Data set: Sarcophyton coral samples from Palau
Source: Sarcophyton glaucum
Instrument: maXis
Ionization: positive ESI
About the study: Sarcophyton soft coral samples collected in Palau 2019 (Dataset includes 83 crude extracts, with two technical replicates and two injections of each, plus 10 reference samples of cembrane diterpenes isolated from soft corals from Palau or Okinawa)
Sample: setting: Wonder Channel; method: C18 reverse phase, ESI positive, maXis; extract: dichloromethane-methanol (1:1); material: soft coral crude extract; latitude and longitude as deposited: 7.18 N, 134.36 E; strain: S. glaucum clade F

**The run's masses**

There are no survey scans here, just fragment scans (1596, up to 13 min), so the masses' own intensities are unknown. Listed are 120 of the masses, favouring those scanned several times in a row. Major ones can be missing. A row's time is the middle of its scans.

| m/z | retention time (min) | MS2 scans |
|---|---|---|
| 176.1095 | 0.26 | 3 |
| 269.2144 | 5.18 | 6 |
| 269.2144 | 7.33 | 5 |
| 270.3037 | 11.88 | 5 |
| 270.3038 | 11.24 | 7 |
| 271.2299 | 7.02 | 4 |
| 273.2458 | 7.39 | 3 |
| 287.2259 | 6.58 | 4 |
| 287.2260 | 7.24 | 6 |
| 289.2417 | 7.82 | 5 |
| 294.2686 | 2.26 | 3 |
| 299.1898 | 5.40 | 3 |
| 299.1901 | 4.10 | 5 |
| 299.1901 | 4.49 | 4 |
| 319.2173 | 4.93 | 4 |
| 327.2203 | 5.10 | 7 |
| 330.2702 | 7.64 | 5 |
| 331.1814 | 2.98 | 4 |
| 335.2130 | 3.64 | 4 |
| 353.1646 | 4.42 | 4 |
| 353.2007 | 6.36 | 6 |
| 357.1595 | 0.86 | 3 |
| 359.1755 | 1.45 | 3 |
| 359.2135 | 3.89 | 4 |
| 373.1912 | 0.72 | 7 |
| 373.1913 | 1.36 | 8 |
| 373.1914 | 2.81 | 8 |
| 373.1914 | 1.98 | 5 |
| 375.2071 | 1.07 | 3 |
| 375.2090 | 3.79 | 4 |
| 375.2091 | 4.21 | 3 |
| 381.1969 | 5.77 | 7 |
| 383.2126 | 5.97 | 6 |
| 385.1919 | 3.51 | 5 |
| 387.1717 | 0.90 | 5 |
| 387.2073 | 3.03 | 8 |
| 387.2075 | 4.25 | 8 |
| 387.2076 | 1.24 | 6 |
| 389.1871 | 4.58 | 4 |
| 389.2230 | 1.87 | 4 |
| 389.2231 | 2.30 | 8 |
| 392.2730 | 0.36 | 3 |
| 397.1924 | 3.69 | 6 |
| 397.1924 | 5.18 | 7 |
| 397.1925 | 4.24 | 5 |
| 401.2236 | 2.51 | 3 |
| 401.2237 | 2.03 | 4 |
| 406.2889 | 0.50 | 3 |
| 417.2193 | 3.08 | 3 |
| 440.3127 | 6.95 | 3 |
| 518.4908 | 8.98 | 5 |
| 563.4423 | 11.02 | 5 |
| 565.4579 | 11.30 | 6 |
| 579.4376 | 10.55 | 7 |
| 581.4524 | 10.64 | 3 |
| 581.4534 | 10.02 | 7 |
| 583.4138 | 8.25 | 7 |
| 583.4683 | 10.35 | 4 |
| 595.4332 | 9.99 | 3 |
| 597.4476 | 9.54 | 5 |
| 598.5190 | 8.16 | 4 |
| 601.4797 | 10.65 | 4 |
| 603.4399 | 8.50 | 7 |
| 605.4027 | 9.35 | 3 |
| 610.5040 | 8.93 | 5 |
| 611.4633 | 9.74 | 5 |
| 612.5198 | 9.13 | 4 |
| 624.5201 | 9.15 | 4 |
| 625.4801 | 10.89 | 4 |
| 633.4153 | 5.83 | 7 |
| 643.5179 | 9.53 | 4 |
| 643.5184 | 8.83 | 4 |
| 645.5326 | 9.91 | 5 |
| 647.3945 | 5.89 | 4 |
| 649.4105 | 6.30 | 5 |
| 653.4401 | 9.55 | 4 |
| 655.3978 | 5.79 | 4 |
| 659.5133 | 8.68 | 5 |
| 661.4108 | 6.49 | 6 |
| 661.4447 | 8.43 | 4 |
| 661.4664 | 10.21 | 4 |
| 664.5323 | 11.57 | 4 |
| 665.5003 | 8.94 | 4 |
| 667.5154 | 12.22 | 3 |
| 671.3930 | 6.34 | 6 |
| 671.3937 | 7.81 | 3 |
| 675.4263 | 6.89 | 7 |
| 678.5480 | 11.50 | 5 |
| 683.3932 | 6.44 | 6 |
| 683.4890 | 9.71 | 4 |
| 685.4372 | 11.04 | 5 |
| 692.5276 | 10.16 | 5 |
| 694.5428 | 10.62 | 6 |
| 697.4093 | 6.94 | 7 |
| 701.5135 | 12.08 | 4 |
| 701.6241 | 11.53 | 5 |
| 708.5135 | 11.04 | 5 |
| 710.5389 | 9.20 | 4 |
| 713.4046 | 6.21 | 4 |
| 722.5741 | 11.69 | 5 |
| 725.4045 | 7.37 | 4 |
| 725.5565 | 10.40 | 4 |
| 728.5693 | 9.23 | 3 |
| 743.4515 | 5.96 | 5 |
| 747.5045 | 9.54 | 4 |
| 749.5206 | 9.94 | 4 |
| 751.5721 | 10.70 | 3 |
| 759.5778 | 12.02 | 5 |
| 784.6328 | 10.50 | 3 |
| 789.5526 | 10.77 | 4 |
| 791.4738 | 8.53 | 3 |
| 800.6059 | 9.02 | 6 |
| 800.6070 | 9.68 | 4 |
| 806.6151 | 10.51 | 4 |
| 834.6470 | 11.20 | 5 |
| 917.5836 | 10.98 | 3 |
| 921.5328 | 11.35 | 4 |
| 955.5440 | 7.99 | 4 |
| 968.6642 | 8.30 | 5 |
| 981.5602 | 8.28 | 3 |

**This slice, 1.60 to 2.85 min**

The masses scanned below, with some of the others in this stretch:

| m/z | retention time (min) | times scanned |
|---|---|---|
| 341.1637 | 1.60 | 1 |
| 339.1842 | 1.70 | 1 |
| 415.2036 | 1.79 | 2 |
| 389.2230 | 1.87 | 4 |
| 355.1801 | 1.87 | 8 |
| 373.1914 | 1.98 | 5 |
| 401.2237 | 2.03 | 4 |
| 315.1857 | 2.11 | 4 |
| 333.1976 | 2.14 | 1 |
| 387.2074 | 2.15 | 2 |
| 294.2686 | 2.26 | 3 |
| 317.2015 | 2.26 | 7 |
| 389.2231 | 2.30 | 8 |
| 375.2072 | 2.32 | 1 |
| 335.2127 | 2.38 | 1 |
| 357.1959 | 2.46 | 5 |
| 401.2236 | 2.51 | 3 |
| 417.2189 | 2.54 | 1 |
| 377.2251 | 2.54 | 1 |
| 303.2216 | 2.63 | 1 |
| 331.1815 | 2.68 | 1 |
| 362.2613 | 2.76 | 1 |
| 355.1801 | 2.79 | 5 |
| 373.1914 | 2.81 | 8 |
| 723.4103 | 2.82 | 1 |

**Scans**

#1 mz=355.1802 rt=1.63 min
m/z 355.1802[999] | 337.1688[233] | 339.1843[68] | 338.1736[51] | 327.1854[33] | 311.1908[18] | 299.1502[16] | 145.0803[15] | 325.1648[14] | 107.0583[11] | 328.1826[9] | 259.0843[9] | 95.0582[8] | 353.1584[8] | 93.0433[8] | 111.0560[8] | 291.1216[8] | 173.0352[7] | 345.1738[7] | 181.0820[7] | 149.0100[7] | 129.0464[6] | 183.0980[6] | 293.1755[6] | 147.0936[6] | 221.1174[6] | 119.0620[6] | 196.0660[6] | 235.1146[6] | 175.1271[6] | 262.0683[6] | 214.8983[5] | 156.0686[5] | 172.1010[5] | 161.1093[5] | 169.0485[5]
Tentative formulas, best first: C16H27N4O3S+, score 0.11. Mass differences fit H2O to 337.1688, CO to 327.1854.

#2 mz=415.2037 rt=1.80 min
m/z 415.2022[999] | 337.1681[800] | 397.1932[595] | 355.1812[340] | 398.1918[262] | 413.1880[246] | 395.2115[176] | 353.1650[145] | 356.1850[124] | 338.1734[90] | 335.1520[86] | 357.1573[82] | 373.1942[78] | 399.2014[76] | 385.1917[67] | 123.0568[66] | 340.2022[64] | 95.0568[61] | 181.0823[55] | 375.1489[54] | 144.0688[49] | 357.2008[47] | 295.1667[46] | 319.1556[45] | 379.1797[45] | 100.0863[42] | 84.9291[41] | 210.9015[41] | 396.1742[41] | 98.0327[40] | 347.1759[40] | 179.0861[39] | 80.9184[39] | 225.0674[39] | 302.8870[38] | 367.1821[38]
Formula C23H27FN2O4 ([M+H]+), rings plus double bonds: 11. No structure assigned.
Fragment ions:
- m/z 415.2022 C23H28FN2O4+ precursor
- m/z 397.1932 C23H26FN2O3+ (loss of H2O)
- m/z 385.1917 C22H26FN2O3+ (loss of CH2O)
- m/z 367.1821 C22H24FN2O2+ (loss of CH4O2)
- m/z 355.1812 C21H24FN2O2+ (loss of C2H4O2)
- m/z 353.1650 C21H22FN2O2+ (loss of C2H6O2)
- m/z 225.0674 C10H10FN2O3+
- m/z 123.0568 C3H8FN2O2+

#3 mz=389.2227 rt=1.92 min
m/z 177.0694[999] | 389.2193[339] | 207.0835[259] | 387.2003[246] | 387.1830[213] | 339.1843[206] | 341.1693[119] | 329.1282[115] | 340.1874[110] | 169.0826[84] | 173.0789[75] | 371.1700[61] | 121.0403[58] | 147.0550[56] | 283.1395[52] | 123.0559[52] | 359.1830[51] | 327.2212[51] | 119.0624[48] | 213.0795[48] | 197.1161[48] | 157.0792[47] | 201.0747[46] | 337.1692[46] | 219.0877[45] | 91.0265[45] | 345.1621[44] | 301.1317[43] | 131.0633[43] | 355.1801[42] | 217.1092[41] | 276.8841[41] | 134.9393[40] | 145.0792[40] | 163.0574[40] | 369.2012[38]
Tentative formulas, best first: C17H33N4O4S+, score 0.37.

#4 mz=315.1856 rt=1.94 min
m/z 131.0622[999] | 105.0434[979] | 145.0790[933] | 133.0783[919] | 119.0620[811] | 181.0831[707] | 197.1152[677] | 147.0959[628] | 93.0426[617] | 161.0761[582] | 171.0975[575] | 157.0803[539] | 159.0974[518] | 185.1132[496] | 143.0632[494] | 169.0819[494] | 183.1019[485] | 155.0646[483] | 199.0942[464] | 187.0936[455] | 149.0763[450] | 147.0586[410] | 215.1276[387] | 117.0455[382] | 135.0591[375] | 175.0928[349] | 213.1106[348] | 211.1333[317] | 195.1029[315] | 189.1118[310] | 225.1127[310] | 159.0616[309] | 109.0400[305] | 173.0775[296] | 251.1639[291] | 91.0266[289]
Fragments with one fitting formula: 109.0400 C5H5N2O+.

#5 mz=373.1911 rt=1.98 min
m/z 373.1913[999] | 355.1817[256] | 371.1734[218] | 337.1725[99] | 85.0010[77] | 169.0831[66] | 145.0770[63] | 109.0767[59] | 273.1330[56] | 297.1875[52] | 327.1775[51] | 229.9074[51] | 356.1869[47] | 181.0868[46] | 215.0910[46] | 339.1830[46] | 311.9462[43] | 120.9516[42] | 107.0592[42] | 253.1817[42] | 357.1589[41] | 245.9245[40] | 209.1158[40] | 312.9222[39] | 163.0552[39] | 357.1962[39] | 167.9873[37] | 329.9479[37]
Ion formula probably C24H25N2O2+. A better scan would help confirm this.

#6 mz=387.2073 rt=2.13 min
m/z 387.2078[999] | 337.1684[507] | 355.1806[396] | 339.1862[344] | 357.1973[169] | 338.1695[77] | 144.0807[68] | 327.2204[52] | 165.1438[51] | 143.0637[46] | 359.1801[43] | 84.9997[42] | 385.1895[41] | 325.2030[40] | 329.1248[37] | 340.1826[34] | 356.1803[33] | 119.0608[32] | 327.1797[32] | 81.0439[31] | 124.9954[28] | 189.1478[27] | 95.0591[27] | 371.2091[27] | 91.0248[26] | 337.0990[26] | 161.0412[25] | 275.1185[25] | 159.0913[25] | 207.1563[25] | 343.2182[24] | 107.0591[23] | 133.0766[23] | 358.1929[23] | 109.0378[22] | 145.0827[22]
Ion formula probably C25H27N2O2+. (p = 0.58).
Fragment ions:
- m/z 387.2078 C25H27N2O2+ precursor
- m/z 357.1973 C24H25N2O+ (loss of CH2O)
- m/z 355.1806 C24H23N2O+ (loss of CH4O)
- m/z 339.1862 C24H23N2+ (loss of CH4O2)
- m/z 275.1185 C18H15N2O+
- m/z 144.0807 C10H10N+
- m/z 119.0608 C7H7N2+
- m/z 81.0439 C4H5N2+

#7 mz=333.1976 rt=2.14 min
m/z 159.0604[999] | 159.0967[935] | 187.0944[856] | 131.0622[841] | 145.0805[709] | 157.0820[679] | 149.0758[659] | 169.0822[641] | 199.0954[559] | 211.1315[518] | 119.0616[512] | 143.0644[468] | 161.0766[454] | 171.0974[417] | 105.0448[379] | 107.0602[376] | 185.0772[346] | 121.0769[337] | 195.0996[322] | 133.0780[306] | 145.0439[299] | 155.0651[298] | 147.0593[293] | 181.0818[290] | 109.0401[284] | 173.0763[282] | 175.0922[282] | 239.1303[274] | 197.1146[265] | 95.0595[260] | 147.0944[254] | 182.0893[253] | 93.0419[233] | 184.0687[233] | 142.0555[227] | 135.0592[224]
Fragments with one fitting formula: 109.0401 C5H5N2O+, 107.0602 C6H7N2+, 105.0448 C6H5N2+.

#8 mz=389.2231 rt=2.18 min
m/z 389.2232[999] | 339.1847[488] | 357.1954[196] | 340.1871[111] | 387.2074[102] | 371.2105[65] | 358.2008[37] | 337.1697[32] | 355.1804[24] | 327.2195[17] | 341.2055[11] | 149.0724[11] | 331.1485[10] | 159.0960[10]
Level 4: C25H28N2O2 | [M+H]+.
Fragment ions:
- m/z 389.2232 C25H29N2O2+ precursor
- m/z 371.2105 C25H27N2O+ (loss of H2O)
- m/z 357.1954 C24H25N2O+ (loss of CH4O)
- m/z 355.1804 C24H23N2O+
- m/z 339.1847 C24H23N2+
- m/z 337.1697 C24H21N2+

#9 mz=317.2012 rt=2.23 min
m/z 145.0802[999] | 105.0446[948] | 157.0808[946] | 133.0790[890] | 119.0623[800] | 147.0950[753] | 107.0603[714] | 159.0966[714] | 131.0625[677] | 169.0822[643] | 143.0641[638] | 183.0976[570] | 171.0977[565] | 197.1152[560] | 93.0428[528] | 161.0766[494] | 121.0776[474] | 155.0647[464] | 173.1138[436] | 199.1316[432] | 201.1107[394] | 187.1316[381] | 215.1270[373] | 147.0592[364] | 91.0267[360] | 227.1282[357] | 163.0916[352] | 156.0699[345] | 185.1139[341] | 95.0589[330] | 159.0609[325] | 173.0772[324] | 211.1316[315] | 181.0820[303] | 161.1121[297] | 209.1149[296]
Fragments with one fitting formula: 107.0603 C6H7N2+, 105.0446 C6H5N2+.

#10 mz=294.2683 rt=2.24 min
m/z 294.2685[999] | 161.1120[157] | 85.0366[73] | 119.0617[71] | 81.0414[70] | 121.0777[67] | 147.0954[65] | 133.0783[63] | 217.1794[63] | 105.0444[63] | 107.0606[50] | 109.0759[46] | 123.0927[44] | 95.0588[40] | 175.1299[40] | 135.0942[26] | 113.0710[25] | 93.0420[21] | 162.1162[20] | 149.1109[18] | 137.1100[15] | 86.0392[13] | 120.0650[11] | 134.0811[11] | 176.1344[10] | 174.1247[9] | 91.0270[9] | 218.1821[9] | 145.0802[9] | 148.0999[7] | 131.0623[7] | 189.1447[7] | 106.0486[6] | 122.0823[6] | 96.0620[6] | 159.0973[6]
No annotation.

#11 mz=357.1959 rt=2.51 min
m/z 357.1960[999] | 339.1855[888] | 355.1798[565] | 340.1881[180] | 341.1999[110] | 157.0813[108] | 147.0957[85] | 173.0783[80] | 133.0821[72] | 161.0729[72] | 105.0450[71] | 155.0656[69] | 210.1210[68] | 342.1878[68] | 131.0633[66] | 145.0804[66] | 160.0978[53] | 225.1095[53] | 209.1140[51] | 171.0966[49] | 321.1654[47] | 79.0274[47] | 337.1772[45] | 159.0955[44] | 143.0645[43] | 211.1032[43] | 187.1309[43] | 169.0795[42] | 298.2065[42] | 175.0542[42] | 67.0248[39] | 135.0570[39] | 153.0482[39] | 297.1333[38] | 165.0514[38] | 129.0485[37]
Tentative formulas, best first: C24H25N2O+, score 0.64. The first would be C24H24N2O as [M+H]+. Assuming C24H25N2O+: fragments: 339.1855 C24H23N2+, 105.0450 C6H5N2+. Mass differences fit H2O to 339.1855.

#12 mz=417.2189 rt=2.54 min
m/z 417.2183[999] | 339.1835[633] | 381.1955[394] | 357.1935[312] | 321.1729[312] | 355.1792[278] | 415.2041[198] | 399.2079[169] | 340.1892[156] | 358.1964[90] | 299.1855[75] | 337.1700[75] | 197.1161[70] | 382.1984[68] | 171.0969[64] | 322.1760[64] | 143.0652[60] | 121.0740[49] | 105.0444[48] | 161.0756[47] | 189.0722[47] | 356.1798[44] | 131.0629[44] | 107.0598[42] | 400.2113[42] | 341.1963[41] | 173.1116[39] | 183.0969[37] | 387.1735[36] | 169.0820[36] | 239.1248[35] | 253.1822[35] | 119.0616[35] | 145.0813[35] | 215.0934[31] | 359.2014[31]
Mass differences fit H2O to 399.2079. Fragments with one fitting formula: 107.0598 C6H7N2+, 105.0444 C6H5N2+.

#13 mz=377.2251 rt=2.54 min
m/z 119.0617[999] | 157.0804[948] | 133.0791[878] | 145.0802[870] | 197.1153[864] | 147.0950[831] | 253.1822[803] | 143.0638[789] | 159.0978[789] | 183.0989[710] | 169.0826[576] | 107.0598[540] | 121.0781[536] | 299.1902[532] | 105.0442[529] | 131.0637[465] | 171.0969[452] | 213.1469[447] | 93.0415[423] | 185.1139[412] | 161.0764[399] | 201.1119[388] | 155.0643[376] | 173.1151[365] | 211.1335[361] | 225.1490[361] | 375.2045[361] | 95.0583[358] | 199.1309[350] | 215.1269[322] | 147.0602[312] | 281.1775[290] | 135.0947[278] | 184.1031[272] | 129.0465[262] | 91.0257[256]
Fragments with one fitting formula: 107.0598 C6H7N2+, 105.0442 C6H5N2+.

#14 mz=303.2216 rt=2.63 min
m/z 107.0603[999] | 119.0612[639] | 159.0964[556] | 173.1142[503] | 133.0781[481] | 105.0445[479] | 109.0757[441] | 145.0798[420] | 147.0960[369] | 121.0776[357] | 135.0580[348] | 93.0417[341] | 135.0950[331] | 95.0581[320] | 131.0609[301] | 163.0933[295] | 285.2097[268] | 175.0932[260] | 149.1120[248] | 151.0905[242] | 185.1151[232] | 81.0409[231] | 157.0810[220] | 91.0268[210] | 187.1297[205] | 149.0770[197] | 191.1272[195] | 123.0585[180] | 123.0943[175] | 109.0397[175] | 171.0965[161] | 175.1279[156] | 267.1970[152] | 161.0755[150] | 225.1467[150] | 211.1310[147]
Mass differences fit H2O to 285.2097.

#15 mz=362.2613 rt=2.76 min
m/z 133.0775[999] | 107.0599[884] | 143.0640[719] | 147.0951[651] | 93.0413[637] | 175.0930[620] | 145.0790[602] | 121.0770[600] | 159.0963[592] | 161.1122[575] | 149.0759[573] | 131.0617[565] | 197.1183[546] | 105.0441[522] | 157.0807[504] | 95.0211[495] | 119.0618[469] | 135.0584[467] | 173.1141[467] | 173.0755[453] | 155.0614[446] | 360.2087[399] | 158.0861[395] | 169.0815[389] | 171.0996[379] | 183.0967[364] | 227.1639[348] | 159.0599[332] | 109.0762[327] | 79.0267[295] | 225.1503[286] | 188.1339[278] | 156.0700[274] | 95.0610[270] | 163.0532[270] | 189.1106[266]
Fragments with one fitting formula: 109.0762 C6H9N2+, 107.0599 C6H7N2+.

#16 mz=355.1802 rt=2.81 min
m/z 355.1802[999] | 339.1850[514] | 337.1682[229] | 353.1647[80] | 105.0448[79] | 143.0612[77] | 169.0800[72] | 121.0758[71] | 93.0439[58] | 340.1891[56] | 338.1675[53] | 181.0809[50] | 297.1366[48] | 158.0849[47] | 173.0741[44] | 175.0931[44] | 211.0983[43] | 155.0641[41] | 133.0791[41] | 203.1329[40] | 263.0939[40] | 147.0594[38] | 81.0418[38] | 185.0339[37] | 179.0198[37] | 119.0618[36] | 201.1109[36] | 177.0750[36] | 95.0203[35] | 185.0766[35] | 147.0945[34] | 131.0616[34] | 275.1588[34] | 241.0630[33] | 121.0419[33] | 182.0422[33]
Tentative formulas, best first: C16H27N4O3S+, score 0.21. Mass differences fit H2O to 337.1682. Fragments with one fitting formula: 121.0758 C7H9N2+, 105.0448 C6H5N2+.

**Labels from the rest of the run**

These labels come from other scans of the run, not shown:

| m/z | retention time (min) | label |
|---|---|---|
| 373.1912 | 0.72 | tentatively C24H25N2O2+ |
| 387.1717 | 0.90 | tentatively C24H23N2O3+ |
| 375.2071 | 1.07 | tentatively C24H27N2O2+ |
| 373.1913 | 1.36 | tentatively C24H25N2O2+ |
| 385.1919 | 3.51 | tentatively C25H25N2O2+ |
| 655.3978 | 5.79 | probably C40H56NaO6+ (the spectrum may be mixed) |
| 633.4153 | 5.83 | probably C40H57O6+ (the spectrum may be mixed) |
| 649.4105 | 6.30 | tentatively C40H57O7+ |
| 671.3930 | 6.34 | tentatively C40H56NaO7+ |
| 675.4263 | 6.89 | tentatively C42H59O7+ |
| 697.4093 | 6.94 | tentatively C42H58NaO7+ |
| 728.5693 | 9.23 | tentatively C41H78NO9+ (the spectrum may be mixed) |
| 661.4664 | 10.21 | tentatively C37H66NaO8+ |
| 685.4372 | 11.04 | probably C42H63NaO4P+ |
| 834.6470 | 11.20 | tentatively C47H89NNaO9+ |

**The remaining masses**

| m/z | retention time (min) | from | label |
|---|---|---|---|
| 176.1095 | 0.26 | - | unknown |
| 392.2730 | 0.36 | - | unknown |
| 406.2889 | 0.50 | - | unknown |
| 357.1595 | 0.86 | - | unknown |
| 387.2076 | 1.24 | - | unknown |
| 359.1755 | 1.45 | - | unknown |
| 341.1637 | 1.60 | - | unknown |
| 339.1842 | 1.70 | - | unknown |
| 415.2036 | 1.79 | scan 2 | probably C23H27FN2O4 [M+H]+ |
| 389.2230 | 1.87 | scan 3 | unknown |
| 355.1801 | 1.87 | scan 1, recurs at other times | unknown (perhaps background, or a peak's tail) |
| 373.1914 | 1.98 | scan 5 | tentatively C24H25N2O2+ |
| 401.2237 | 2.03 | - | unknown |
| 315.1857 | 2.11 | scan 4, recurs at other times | unknown (perhaps background, or a peak's tail) |
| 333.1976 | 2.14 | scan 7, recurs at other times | unknown (perhaps background, or a peak's tail) |
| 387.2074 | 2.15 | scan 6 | tentatively C25H27N2O2+ |
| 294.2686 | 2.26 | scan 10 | unknown |
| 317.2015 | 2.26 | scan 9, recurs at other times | unknown (perhaps background, or a peak's tail) |
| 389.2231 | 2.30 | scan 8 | probably C25H28N2O2 [M+H]+ |
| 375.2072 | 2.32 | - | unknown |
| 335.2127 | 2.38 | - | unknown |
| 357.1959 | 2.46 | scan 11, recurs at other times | unknown (perhaps background, or a peak's tail) |
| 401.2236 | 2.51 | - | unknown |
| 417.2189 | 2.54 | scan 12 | unknown |
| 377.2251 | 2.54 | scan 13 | unknown |
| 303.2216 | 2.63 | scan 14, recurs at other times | unknown (perhaps background, or a peak's tail) |
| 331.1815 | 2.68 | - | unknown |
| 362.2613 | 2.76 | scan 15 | unknown |
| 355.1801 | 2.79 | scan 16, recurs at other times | unknown (perhaps background, or a peak's tail) |
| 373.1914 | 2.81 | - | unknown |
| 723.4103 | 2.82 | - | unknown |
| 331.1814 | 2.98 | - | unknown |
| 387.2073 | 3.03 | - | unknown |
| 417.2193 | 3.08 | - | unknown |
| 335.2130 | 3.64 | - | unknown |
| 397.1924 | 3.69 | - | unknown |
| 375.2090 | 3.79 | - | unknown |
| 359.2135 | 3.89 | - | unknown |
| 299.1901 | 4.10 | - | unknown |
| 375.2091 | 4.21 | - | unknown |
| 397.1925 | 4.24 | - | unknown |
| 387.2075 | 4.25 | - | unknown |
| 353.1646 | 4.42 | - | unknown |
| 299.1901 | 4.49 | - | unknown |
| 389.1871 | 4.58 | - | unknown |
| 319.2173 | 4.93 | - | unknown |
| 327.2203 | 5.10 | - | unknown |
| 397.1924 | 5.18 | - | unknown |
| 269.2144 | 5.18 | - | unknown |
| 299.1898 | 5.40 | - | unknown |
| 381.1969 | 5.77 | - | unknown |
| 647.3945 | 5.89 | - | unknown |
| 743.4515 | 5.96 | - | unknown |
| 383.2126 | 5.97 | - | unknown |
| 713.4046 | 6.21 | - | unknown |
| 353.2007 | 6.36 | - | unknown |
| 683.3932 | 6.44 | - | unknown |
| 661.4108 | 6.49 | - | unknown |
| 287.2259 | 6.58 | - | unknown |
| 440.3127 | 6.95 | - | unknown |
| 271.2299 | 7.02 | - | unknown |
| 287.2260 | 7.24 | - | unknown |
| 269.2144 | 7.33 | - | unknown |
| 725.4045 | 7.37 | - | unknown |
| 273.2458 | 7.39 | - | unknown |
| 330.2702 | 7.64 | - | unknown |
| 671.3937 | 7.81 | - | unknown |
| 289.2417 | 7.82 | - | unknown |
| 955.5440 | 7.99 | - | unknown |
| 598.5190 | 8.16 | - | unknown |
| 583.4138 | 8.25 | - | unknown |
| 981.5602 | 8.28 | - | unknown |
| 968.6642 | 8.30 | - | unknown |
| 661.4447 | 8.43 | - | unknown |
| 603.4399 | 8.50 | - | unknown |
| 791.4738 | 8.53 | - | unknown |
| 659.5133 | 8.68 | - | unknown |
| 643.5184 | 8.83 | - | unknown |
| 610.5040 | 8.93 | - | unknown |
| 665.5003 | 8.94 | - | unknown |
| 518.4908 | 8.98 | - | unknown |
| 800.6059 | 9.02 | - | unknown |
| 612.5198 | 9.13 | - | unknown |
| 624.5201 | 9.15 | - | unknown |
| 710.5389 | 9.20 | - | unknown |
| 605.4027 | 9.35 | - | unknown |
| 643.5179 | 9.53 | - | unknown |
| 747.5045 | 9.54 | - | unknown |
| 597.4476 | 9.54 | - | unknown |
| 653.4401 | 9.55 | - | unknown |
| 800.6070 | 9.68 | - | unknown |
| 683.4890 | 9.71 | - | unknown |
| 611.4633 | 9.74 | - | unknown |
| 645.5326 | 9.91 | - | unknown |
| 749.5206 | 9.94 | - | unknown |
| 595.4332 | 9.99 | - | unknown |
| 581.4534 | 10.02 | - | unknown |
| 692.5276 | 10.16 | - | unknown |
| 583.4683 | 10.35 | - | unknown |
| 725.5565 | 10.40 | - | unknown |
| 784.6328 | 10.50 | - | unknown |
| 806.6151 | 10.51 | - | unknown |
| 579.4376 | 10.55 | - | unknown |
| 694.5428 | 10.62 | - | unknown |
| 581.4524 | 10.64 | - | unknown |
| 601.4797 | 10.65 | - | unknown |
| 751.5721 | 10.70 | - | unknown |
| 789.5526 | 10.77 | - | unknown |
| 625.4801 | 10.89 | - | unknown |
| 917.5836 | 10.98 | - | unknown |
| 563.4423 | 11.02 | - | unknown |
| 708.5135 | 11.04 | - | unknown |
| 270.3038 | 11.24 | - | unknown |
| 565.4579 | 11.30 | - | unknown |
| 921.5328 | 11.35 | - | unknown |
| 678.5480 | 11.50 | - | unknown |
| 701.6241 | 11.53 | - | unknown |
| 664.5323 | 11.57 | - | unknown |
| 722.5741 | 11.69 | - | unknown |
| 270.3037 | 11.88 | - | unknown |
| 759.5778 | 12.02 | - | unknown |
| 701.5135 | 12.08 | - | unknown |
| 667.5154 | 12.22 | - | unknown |